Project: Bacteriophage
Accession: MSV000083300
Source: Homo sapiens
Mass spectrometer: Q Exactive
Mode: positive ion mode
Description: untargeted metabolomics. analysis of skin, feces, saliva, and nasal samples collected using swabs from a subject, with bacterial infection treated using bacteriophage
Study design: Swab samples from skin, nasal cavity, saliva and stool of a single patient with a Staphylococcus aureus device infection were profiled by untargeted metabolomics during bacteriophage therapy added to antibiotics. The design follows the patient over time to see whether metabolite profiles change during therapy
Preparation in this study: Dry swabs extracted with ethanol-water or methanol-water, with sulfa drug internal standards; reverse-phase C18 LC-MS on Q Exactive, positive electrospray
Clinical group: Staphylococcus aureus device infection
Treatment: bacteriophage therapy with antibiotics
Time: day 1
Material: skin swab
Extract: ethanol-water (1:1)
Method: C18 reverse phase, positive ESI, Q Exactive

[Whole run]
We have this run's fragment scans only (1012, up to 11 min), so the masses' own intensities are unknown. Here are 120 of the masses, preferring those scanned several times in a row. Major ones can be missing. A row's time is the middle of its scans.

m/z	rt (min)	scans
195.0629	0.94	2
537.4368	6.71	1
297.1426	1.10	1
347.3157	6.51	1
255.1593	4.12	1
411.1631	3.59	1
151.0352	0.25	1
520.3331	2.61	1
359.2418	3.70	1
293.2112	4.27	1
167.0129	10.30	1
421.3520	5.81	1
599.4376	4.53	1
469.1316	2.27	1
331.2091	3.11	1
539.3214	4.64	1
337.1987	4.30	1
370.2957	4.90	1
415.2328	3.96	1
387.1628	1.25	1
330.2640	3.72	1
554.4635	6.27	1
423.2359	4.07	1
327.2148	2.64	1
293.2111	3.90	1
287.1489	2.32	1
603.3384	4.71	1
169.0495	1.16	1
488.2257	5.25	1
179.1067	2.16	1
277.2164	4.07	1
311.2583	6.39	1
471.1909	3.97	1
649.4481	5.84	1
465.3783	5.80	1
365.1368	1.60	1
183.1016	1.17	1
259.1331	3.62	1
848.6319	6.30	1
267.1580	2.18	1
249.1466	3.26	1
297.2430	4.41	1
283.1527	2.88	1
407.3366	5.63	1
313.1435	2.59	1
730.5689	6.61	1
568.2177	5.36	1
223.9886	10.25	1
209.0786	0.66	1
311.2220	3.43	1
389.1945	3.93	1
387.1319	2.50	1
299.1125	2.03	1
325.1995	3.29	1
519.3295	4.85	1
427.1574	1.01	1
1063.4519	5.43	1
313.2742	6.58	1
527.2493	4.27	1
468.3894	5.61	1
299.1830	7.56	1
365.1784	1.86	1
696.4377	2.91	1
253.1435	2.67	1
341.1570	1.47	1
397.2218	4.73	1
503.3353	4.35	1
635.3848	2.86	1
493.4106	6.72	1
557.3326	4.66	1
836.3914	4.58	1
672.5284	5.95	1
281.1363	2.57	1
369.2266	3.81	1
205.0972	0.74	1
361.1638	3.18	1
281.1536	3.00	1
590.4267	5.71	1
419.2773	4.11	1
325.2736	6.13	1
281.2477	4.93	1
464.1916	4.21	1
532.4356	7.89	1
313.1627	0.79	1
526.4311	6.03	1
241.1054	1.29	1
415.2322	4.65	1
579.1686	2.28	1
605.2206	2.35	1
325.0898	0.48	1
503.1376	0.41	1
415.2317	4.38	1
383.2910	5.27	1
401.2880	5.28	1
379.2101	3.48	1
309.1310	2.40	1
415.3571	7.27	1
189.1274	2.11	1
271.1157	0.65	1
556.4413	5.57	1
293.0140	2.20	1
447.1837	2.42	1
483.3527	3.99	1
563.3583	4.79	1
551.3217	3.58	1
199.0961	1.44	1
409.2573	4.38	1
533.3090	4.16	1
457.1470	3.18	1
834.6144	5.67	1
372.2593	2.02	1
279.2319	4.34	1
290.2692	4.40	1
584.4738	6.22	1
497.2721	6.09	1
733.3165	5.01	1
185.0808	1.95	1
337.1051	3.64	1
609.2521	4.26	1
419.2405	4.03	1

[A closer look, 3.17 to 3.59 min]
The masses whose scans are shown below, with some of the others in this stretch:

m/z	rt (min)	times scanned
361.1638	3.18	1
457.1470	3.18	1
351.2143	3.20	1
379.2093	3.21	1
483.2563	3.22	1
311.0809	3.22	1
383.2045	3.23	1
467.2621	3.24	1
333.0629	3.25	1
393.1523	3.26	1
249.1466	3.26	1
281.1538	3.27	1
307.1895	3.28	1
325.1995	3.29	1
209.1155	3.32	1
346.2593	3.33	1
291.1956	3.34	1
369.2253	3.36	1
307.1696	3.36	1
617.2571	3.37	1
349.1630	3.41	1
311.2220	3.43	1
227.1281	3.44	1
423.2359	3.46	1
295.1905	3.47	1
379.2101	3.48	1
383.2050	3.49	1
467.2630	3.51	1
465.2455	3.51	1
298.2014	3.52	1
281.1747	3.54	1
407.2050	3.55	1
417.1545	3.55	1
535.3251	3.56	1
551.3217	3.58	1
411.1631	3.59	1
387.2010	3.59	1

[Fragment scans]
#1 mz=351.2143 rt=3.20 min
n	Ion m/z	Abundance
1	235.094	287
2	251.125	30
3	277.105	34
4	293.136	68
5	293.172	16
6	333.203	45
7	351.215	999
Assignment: Ion C18H32NaO5+, likely [M+Na]+ of C18H32O5; structure open.
Annotated peaks: 235.094: C11H16NaO4+ | 251.125: C12H20NaO4+ | 293.136: C14H22NaO5+ | 293.172: C15H26NaO4+ | 333.203: C18H30NaO4+ | 351.215: C18H32NaO5+ precursor

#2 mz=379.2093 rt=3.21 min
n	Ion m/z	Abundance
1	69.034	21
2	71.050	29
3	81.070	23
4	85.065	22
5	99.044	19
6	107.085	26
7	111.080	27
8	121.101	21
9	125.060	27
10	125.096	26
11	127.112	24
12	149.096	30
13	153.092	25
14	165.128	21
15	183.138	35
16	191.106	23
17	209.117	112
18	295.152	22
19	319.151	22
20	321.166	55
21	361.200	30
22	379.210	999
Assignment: Ion formula probably C19H32NaO6+. This scan alone may not settle the call.
Annotated peaks: 69.034: C4H5O+ | 71.050: C4H7O+ | 81.070: C6H9+ | 85.065: C5H9O+ | 99.044: C5H7O2+ | 107.085: C8H11+ | 111.080: C7H11O+ | 121.101: C9H13+ | 125.060: C7H9O2+ | 125.096: C8H13O+ | 127.112: C8H15O+ | 149.096: C10H13O+ | 153.092: C9H13O2+ | 165.128: C11H17O+ | 183.138: C11H19O2+ | 191.106: C12H15O2+ | 209.117: C12H17O3+ | 295.152: C14H24NaO5+ | 319.151: C16H24NaO5+ | 379.210: C19H32NaO6+ precursor

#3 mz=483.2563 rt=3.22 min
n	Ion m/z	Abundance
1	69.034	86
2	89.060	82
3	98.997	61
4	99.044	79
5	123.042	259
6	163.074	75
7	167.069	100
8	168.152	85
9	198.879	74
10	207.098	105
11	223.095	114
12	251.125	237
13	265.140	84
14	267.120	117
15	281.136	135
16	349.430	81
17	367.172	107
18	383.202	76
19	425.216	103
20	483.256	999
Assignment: Ion formula probably C23H40NaO9+. Another ion of the same compound would help confirm this.
Annotated peaks: 69.034: C4H5O+ | 89.060: C4H9O2+ | 99.044: C5H7O2+ | 123.042: C5H8NaO2+ | 163.074: C8H12NaO2+ | 167.069: C7H12NaO3+ | 207.098: C10H16NaO3+ | 223.095: C10H16NaO4+ | 251.125: C12H20NaO4+ | 267.120: C12H20NaO5+ | 281.136: C13H22NaO5+ | 425.216: C20H34NaO8+ | 483.256: C23H40NaO9+ precursor

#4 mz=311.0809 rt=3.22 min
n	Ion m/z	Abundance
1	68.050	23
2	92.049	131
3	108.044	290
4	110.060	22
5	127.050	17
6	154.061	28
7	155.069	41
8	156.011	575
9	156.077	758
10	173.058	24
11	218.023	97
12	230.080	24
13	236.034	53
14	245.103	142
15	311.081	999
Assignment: [M+H]+, C12H14N4O4S, c1c(NS(=O)(=O)c2ccc(N)cc2)nc(OC)nc1OC, Sulfadimethoxine [level 2] The isomer Sulfadoxine (COc1ncnc(NS(=O)(=O)c2ccc(N)cc2)c1OC) fits about as well. Compound class: Benzene and substituted derivatives.
Annotated peaks: 92.049: C6H6N+ | 108.044: C6H6NO+ | 110.060: C6H8NO+ | 127.050: C5H7N2O2+ | 154.061: C6H8N3O2+ | 156.011: C6H6NO2S+ | 156.077: C6H10N3O2+ | 218.023: C6H8N3O4S+ | 245.103: C12H13N4O2+ | 311.081: C12H15N4O4S+ precursor

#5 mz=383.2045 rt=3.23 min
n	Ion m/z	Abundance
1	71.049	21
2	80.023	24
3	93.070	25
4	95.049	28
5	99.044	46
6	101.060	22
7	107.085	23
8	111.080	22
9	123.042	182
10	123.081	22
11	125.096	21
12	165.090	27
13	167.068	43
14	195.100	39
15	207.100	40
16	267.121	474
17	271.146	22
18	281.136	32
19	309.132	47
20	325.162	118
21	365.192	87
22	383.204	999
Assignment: Ion C18H32NaO7+, likely [M+Na]+ of C18H32O7; structure open.
Annotated peaks: 71.049: C4H7O+ | 93.070: C7H9+ | 95.049: C6H7O+ | 99.044: C5H7O2+ | 101.060: C5H9O2+ | 107.085: C8H11+ | 111.080: C7H11O+ | 123.042: C5H8NaO2+ | 123.081: C8H11O+ | 125.096: C8H13O+ | 165.090: C10H13O2+ | 167.068: C7H12NaO3+ | 195.100: C9H16NaO3+ | 207.100: C10H16NaO3+ | 267.121: C12H20NaO5+ | 281.136: C13H22NaO5+ | 325.162: C15H26NaO6+ | 383.204: C18H32NaO7+ precursor

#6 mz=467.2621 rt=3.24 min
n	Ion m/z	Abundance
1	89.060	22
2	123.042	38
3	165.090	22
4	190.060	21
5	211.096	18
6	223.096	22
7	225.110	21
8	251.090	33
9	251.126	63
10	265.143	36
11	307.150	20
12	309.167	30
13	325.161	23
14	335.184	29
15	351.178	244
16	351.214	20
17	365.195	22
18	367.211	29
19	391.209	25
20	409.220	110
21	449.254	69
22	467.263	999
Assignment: Ion formula probably C23H40NaO8+. This scan alone may not settle the call.
Annotated peaks: 89.060: C4H9O2+ | 123.042: C5H8NaO2+ | 165.090: C8H14NaO2+ | 211.096: C11H15O4+ | 223.096: C12H15O4+ | 225.110: C10H18NaO4+ | 251.090: C11H16NaO5+ | 251.126: C12H20NaO4+ | 309.167: C15H26NaO5+ | 351.178: C17H28NaO6+ | 351.214: C18H32NaO5+ | 365.195: C20H29O6+ | 367.211: C20H31O6+ | 391.209: C20H32NaO6+ | 409.220: C20H34NaO7+ | 467.263: C23H40NaO8+ precursor

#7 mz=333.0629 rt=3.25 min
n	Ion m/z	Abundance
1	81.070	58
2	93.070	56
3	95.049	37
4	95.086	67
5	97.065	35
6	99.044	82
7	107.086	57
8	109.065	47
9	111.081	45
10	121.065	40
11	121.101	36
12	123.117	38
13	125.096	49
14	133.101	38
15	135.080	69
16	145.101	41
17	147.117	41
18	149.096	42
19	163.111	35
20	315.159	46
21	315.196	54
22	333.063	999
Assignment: Elutes with scan 4, and together they fit one molecule, C12H14N4O4S, as [M+H]+ there and [M+Na]+ here. [M+Na]+ of C12H14N4O4S, probably Sulfadimethoxine, COc1cc(NS(=O)(=O)c2ccc(N)cc2)nc(OC)n1. Class: Benzene and substituted derivatives. Another ion of the same compound would help confirm this.
Annotated peaks: 81.070: C6H9+ | 93.070: C7H9+ | 95.049: C6H7O+ | 95.086: C7H11+ | 97.065: C6H9O+ | 99.044: C5H7O2+ | 107.086: C8H11+ | 109.065: C7H9O+ | 111.081: C7H11O+ | 121.065: C8H9O+ | 121.101: C9H13+ | 125.096: C8H13O+ | 133.101: C10H13+ | 135.080: C9H11O+ | 149.096: C10H13O+ | 163.111: C9H13N3+• | 333.063: C12H14N4NaO4S+ precursor

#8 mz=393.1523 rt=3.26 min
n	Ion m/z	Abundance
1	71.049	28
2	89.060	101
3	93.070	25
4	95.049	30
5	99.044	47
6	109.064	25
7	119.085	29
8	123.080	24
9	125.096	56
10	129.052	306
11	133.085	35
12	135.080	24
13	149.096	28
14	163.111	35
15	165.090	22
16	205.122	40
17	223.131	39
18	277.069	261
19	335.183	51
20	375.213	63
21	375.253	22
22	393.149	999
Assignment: Fragments with one fitting formula: 163.111 C11H15O+, 125.096 C8H13O+, 109.064 C7H9O+, 99.044 C5H7O2+, 95.049 C6H7O+, 93.070 C7H9+, 89.060 C4H9O2+, 71.049 C4H7O+. Formula: undetermined. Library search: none.

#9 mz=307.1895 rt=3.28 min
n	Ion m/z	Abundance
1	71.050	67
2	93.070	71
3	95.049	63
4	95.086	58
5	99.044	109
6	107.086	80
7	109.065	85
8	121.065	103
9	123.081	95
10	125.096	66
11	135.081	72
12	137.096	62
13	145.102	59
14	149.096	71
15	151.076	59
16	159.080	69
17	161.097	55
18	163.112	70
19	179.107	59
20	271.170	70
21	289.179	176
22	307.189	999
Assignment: Composition C18H27O4+; not identified further.
Annotated peaks: 71.050: C4H7O+ | 93.070: C7H9+ | 95.049: C6H7O+ | 95.086: C7H11+ | 99.044: C5H7O2+ | 107.086: C8H11+ | 109.065: C7H9O+ | 121.065: C8H9O+ | 123.081: C8H11O+ | 125.096: C8H13O+ | 135.081: C9H11O+ | 137.096: C9H13O+ | 145.102: C11H13+ | 149.096: C10H13O+ | 151.076: C9H11O2+ | 159.080: C11H11O+ | 161.097: C11H13O+ | 163.112: C11H15O+ | 179.107: C11H15O2+ | 271.170: C18H23O2+ | 307.189: C18H27O4+ precursor

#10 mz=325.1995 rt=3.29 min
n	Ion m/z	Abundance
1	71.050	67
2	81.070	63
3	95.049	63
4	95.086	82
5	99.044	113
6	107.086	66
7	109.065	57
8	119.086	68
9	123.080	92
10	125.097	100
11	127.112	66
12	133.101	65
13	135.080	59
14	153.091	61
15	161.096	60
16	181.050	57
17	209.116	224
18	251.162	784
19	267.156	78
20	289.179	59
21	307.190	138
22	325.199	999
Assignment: Mass differences fit H2O to 307.190. Fragments with one fitting formula: 135.080 C9H11O+, 133.101 C10H13+, 127.112 C8H15O+, 125.097 C8H13O+, 123.080 C8H11O+, 119.086 C9H11+, 109.065 C7H9O+, 107.086 C8H11+, 99.044 C5H7O2+, 95.086 C7H11+, 95.049 C6H7O+, 81.070 C6H9+, 71.050 C4H7O+. Tentative formulas, best first: C16H30NaO5+ 0.19. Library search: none.

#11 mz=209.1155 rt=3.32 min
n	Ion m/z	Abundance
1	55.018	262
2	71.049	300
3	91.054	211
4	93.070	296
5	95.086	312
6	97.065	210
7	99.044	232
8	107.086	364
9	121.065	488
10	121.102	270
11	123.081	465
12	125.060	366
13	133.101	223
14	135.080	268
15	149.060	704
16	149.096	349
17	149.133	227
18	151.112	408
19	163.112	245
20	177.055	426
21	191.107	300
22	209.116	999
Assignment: Ion formula probably C10H18NaO3+. The call may need more than this one scan.
Annotated peaks: 55.018: C3H3O+ | 71.049: C4H7O+ | 91.054: C7H7+ | 93.070: C7H9+ | 95.086: C7H11+ | 97.065: C6H9O+ | 99.044: C5H7O2+ | 107.086: C8H11+ | 121.065: C8H9O+ | 121.102: C9H13+ | 123.081: C8H11O+ | 125.060: C7H9O2+ | 133.101: C10H13+ | 135.080: C9H11O+ | 149.096: C10H13O+ | 151.112: C10H15O+ | 209.116: C10H18NaO3+ precursor

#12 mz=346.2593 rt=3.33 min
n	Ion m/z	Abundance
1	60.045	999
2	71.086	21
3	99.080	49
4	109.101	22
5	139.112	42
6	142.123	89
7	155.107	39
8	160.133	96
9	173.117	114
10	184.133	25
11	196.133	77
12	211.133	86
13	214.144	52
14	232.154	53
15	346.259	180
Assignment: Ion formula probably C18H36NO5+. This scan alone may not settle the call.
Annotated peaks: 99.080: C6H11O+ | 139.112: C9H15O+ | 160.133: C8H18NO2+ | 173.117: C9H17O3+ | 214.144: C11H20NO3+ | 232.154: C11H22NO4+ | 346.259: C18H36NO5+ precursor

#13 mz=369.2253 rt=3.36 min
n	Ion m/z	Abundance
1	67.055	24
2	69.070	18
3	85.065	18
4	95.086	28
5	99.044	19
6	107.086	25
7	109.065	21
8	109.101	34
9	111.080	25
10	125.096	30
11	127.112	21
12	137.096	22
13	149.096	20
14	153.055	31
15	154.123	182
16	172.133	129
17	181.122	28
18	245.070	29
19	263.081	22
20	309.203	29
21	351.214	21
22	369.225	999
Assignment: Ion formula probably C18H34NaO6+. The call may need more than this one scan.
Annotated peaks: 67.055: C5H7+ | 69.070: C5H9+ | 85.065: C5H9O+ | 95.086: C7H11+ | 99.044: C5H7O2+ | 107.086: C8H11+ | 109.065: C7H9O+ | 109.101: C8H13+ | 111.080: C7H11O+ | 125.096: C8H13O+ | 127.112: C8H15O+ | 137.096: C9H13O+ | 149.096: C10H13O+ | 153.055: C8H9O3+ | 181.122: C11H17O2+ | 309.203: C16H30NaO4+ | 351.214: C18H32NaO5+ | 369.225: C18H34NaO6+ precursor

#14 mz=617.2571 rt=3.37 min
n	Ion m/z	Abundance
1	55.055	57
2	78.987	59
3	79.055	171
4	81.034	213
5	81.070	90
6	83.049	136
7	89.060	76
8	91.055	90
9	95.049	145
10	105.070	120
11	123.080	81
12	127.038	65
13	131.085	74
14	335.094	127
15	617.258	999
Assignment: Ion formula probably C30H42NaO12+. This scan alone may not settle the call.
Annotated peaks: 55.055: C4H7+ | 79.055: C6H7+ | 81.034: C5H5O+ | 81.070: C6H9+ | 83.049: C5H7O+ | 89.060: C4H9O2+ | 91.055: C7H7+ | 95.049: C6H7O+ | 105.070: C8H9+ | 123.080: C8H11O+ | 131.085: C10H11+ | 617.258: C30H42NaO12+ precursor

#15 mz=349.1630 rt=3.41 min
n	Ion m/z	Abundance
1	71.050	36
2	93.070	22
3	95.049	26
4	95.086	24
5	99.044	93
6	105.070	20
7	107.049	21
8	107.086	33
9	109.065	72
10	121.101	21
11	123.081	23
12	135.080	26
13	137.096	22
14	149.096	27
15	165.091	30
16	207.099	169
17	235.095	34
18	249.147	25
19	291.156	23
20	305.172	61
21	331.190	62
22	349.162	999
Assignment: Fragments with one fitting formula: 149.096 C10H13O+, 137.096 C9H13O+, 135.080 C9H11O+, 123.081 C8H11O+, 121.101 C9H13+, 109.065 C7H9O+, 107.086 C8H11+, 107.049 C7H7O+, 105.070 C8H9+, 99.044 C5H7O2+, 95.086 C7H11+, 95.049 C6H7O+, 93.070 C7H9+, 71.050 C4H7O+. Formula: undetermined. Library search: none.

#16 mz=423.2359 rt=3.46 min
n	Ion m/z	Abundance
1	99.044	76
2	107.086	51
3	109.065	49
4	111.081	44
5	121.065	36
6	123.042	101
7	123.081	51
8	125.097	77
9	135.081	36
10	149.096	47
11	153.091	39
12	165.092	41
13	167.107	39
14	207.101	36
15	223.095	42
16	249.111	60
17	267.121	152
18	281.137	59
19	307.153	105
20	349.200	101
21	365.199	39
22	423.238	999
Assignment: Ion formula probably C21H36NaO7+. This scan alone may not settle the call.
Annotated peaks: 99.044: C5H7O2+ | 107.086: C8H11+ | 109.065: C7H9O+ | 111.081: C7H11O+ | 121.065: C8H9O+ | 123.042: C5H8NaO2+ | 123.081: C8H11O+ | 125.097: C8H13O+ | 135.081: C9H11O+ | 149.096: C10H13O+ | 153.091: C9H13O2+ | 165.092: C10H13O2+ | 167.107: C10H15O2+ | 267.121: C12H20NaO5+ | 281.137: C13H22NaO5+ | 307.153: C15H24NaO5+ | 349.200: C20H29O5+ | 423.238: C21H36NaO7+ precursor

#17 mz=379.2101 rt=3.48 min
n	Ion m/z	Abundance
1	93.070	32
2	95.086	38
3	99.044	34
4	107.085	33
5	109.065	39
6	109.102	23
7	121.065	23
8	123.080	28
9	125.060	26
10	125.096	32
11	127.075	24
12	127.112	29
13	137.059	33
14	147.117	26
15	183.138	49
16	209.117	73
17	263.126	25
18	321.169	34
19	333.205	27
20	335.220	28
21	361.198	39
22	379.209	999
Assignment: Ion formula probably C19H32NaO6+. Another ion of the same compound would help confirm this.
Annotated peaks: 93.070: C7H9+ | 95.086: C7H11+ | 99.044: C5H7O2+ | 107.085: C8H11+ | 109.065: C7H9O+ | 109.102: C8H13+ | 121.065: C8H9O+ | 123.080: C8H11O+ | 125.060: C7H9O2+ | 125.096: C8H13O+ | 127.075: C7H11O2+ | 127.112: C8H15O+ | 137.059: C8H9O2+ | 147.117: C11H15+ | 183.138: C11H19O2+ | 209.117: C12H17O3+ | 263.126: C13H20NaO4+ | 333.205: C18H30NaO4+ | 335.220: C18H32NaO4+ | 361.198: C19H30NaO5+ | 379.209: C19H32NaO6+ precursor

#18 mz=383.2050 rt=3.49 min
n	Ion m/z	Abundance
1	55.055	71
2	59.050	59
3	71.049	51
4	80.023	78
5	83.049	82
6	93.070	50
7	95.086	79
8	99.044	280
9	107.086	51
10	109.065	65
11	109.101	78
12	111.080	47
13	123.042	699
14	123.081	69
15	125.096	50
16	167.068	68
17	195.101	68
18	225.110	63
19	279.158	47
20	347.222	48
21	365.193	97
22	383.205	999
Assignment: Fragments with one fitting formula: 125.096 C8H13O+, 123.081 C8H11O+, 111.080 C7H11O+, 109.101 C8H13+, 109.065 C7H9O+, 107.086 C8H11+, 99.044 C5H7O2+, 95.086 C7H11+, 93.070 C7H9+, 83.049 C5H7O+, 71.049 C4H7O+, 59.050 C3H7O+, 55.055 C4H7+. Tentative formulas, best first: C18H32NaO7+ 0.21. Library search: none.

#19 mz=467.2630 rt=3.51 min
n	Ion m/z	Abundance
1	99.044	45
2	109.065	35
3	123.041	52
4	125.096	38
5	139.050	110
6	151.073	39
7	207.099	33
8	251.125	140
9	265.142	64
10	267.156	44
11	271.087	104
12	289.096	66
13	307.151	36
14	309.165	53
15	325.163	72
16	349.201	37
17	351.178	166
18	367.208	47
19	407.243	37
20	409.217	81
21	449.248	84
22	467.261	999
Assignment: Ion formula probably C23H40NaO8+. This scan alone may not settle the call.
Annotated peaks: 99.044: C5H7O2+ | 109.065: C7H9O+ | 123.041: C5H8NaO2+ | 125.096: C8H13O+ | 151.073: C7H12NaO2+ | 207.099: C10H16NaO3+ | 251.125: C12H20NaO4+ | 265.142: C13H22NaO4+ | 267.156: C13H24NaO4+ | 307.151: C15H24NaO5+ | 325.163: C15H26NaO6+ | 349.201: C20H29O5+ | 351.178: C17H28NaO6+ | 407.243: C23H35O6+ | 467.261: C23H40NaO8+ precursor

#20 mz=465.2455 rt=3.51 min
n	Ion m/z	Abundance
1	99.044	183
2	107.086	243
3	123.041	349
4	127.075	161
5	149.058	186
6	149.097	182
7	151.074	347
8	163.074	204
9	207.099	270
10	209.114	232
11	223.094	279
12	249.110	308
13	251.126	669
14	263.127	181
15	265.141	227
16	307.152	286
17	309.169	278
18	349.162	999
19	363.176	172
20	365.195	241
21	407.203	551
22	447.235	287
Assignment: Mass differences fit H2O to 447.235. Fragments with one fitting formula: 149.097 C10H13O+, 127.075 C7H11O2+, 107.086 C8H11+, 99.044 C5H7O2+. Formula: undetermined. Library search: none.

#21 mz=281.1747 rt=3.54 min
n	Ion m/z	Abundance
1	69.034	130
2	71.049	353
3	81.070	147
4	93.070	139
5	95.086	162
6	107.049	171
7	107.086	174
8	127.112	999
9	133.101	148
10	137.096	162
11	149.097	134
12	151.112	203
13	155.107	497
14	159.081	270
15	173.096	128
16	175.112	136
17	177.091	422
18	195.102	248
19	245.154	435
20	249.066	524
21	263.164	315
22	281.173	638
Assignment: Mass differences fit H2O to 263.164, 2 H2O to 245.154. Fragments with one fitting formula: 155.107 C9H15O2+, 151.112 C10H15O+, 149.097 C10H13O+, 137.096 C9H13O+, 133.101 C10H13+, 127.112 C8H15O+, 107.086 C8H11+, 107.049 C7H7O+, 95.086 C7H11+, 93.070 C7H9+, 81.070 C6H9+, 71.049 C4H7O+, 69.034 C4H5O+. Formula: undetermined. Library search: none.

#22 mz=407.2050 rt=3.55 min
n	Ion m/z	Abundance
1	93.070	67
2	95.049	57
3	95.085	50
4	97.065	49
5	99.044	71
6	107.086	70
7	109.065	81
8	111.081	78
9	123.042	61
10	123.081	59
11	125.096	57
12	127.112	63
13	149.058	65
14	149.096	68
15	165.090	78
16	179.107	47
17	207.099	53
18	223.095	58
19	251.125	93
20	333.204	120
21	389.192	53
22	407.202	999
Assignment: Ion formula probably C20H32NaO7+. This scan alone may not settle the call.
Annotated peaks: 93.070: C7H9+ | 95.049: C6H7O+ | 95.085: C7H11+ | 97.065: C6H9O+ | 99.044: C5H7O2+ | 107.086: C8H11+ | 109.065: C7H9O+ | 111.081: C7H11O+ | 123.042: C5H8NaO2+ | 123.081: C8H11O+ | 125.096: C8H13O+ | 127.112: C8H15O+ | 149.058: C7H10NaO2+ | 149.096: C10H13O+ | 179.107: C11H15O2+ | 207.099: C10H16NaO3+ | 223.095: C10H16NaO4+ | 251.125: C12H20NaO4+ | 333.204: C18H30NaO4+ | 407.202: C20H32NaO7+ precursor

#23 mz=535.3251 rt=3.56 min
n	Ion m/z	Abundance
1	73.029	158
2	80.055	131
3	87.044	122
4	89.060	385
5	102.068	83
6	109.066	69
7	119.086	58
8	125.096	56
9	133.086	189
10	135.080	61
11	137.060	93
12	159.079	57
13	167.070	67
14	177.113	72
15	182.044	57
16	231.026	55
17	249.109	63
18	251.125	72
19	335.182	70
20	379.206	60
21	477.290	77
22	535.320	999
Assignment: Fragments with one fitting formula: 135.080 C9H11O+, 133.086 C6H13O3+, 125.096 C8H13O+, 119.086 C9H11+, 89.060 C4H9O2+, 87.044 C4H7O2+, 73.029 C3H5O2+. Formula: undetermined. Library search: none.

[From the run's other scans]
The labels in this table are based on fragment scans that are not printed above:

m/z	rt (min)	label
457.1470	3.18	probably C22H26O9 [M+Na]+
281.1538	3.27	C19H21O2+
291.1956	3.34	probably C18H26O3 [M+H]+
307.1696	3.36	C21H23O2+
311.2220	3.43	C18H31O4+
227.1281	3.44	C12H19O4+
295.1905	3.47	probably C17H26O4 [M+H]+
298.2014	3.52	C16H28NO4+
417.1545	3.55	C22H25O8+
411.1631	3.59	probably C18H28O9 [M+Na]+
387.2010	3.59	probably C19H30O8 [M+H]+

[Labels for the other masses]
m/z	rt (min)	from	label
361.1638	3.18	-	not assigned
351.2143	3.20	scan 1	probably C18H32O5 [M+Na]+
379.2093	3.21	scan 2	tentatively C19H32NaO6+
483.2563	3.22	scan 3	tentatively C23H40NaO9+
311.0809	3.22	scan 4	putatively Sulfadimethoxine or an isomer, C12H14N4O4S [M+H]+, often an added standard
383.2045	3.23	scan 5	probably C18H32O7 [M+Na]+
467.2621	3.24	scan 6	tentatively C23H40NaO8+
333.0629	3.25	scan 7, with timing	probably [M+Na]+ of the molecule that gives 311.0809 (putatively Sulfadimethoxine or an isomer), often an added standard
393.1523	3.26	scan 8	not assigned
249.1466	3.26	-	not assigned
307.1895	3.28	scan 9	C18H27O4+
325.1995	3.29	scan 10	not assigned
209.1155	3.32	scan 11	tentatively C10H18NaO3+
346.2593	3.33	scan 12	tentatively C18H36NO5+
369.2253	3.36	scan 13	tentatively C18H34NaO6+
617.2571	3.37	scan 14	tentatively C30H42NaO12+
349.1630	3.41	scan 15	not assigned
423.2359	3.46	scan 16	tentatively C21H36NaO7+
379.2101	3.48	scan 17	tentatively C19H32NaO6+
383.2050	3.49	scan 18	not assigned
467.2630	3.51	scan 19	tentatively C23H40NaO8+
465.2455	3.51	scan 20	not assigned
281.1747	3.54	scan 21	not assigned
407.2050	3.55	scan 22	tentatively C20H32NaO7+
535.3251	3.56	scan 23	not assigned
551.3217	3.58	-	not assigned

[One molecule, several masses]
- At 3.22 min, 2 masses probably come from one molecule, putatively Sulfadimethoxine or an isomer (C12H14N4O4S), often an added standard: 311.0809 [M+H]+ and 333.0629 [M+Na]+.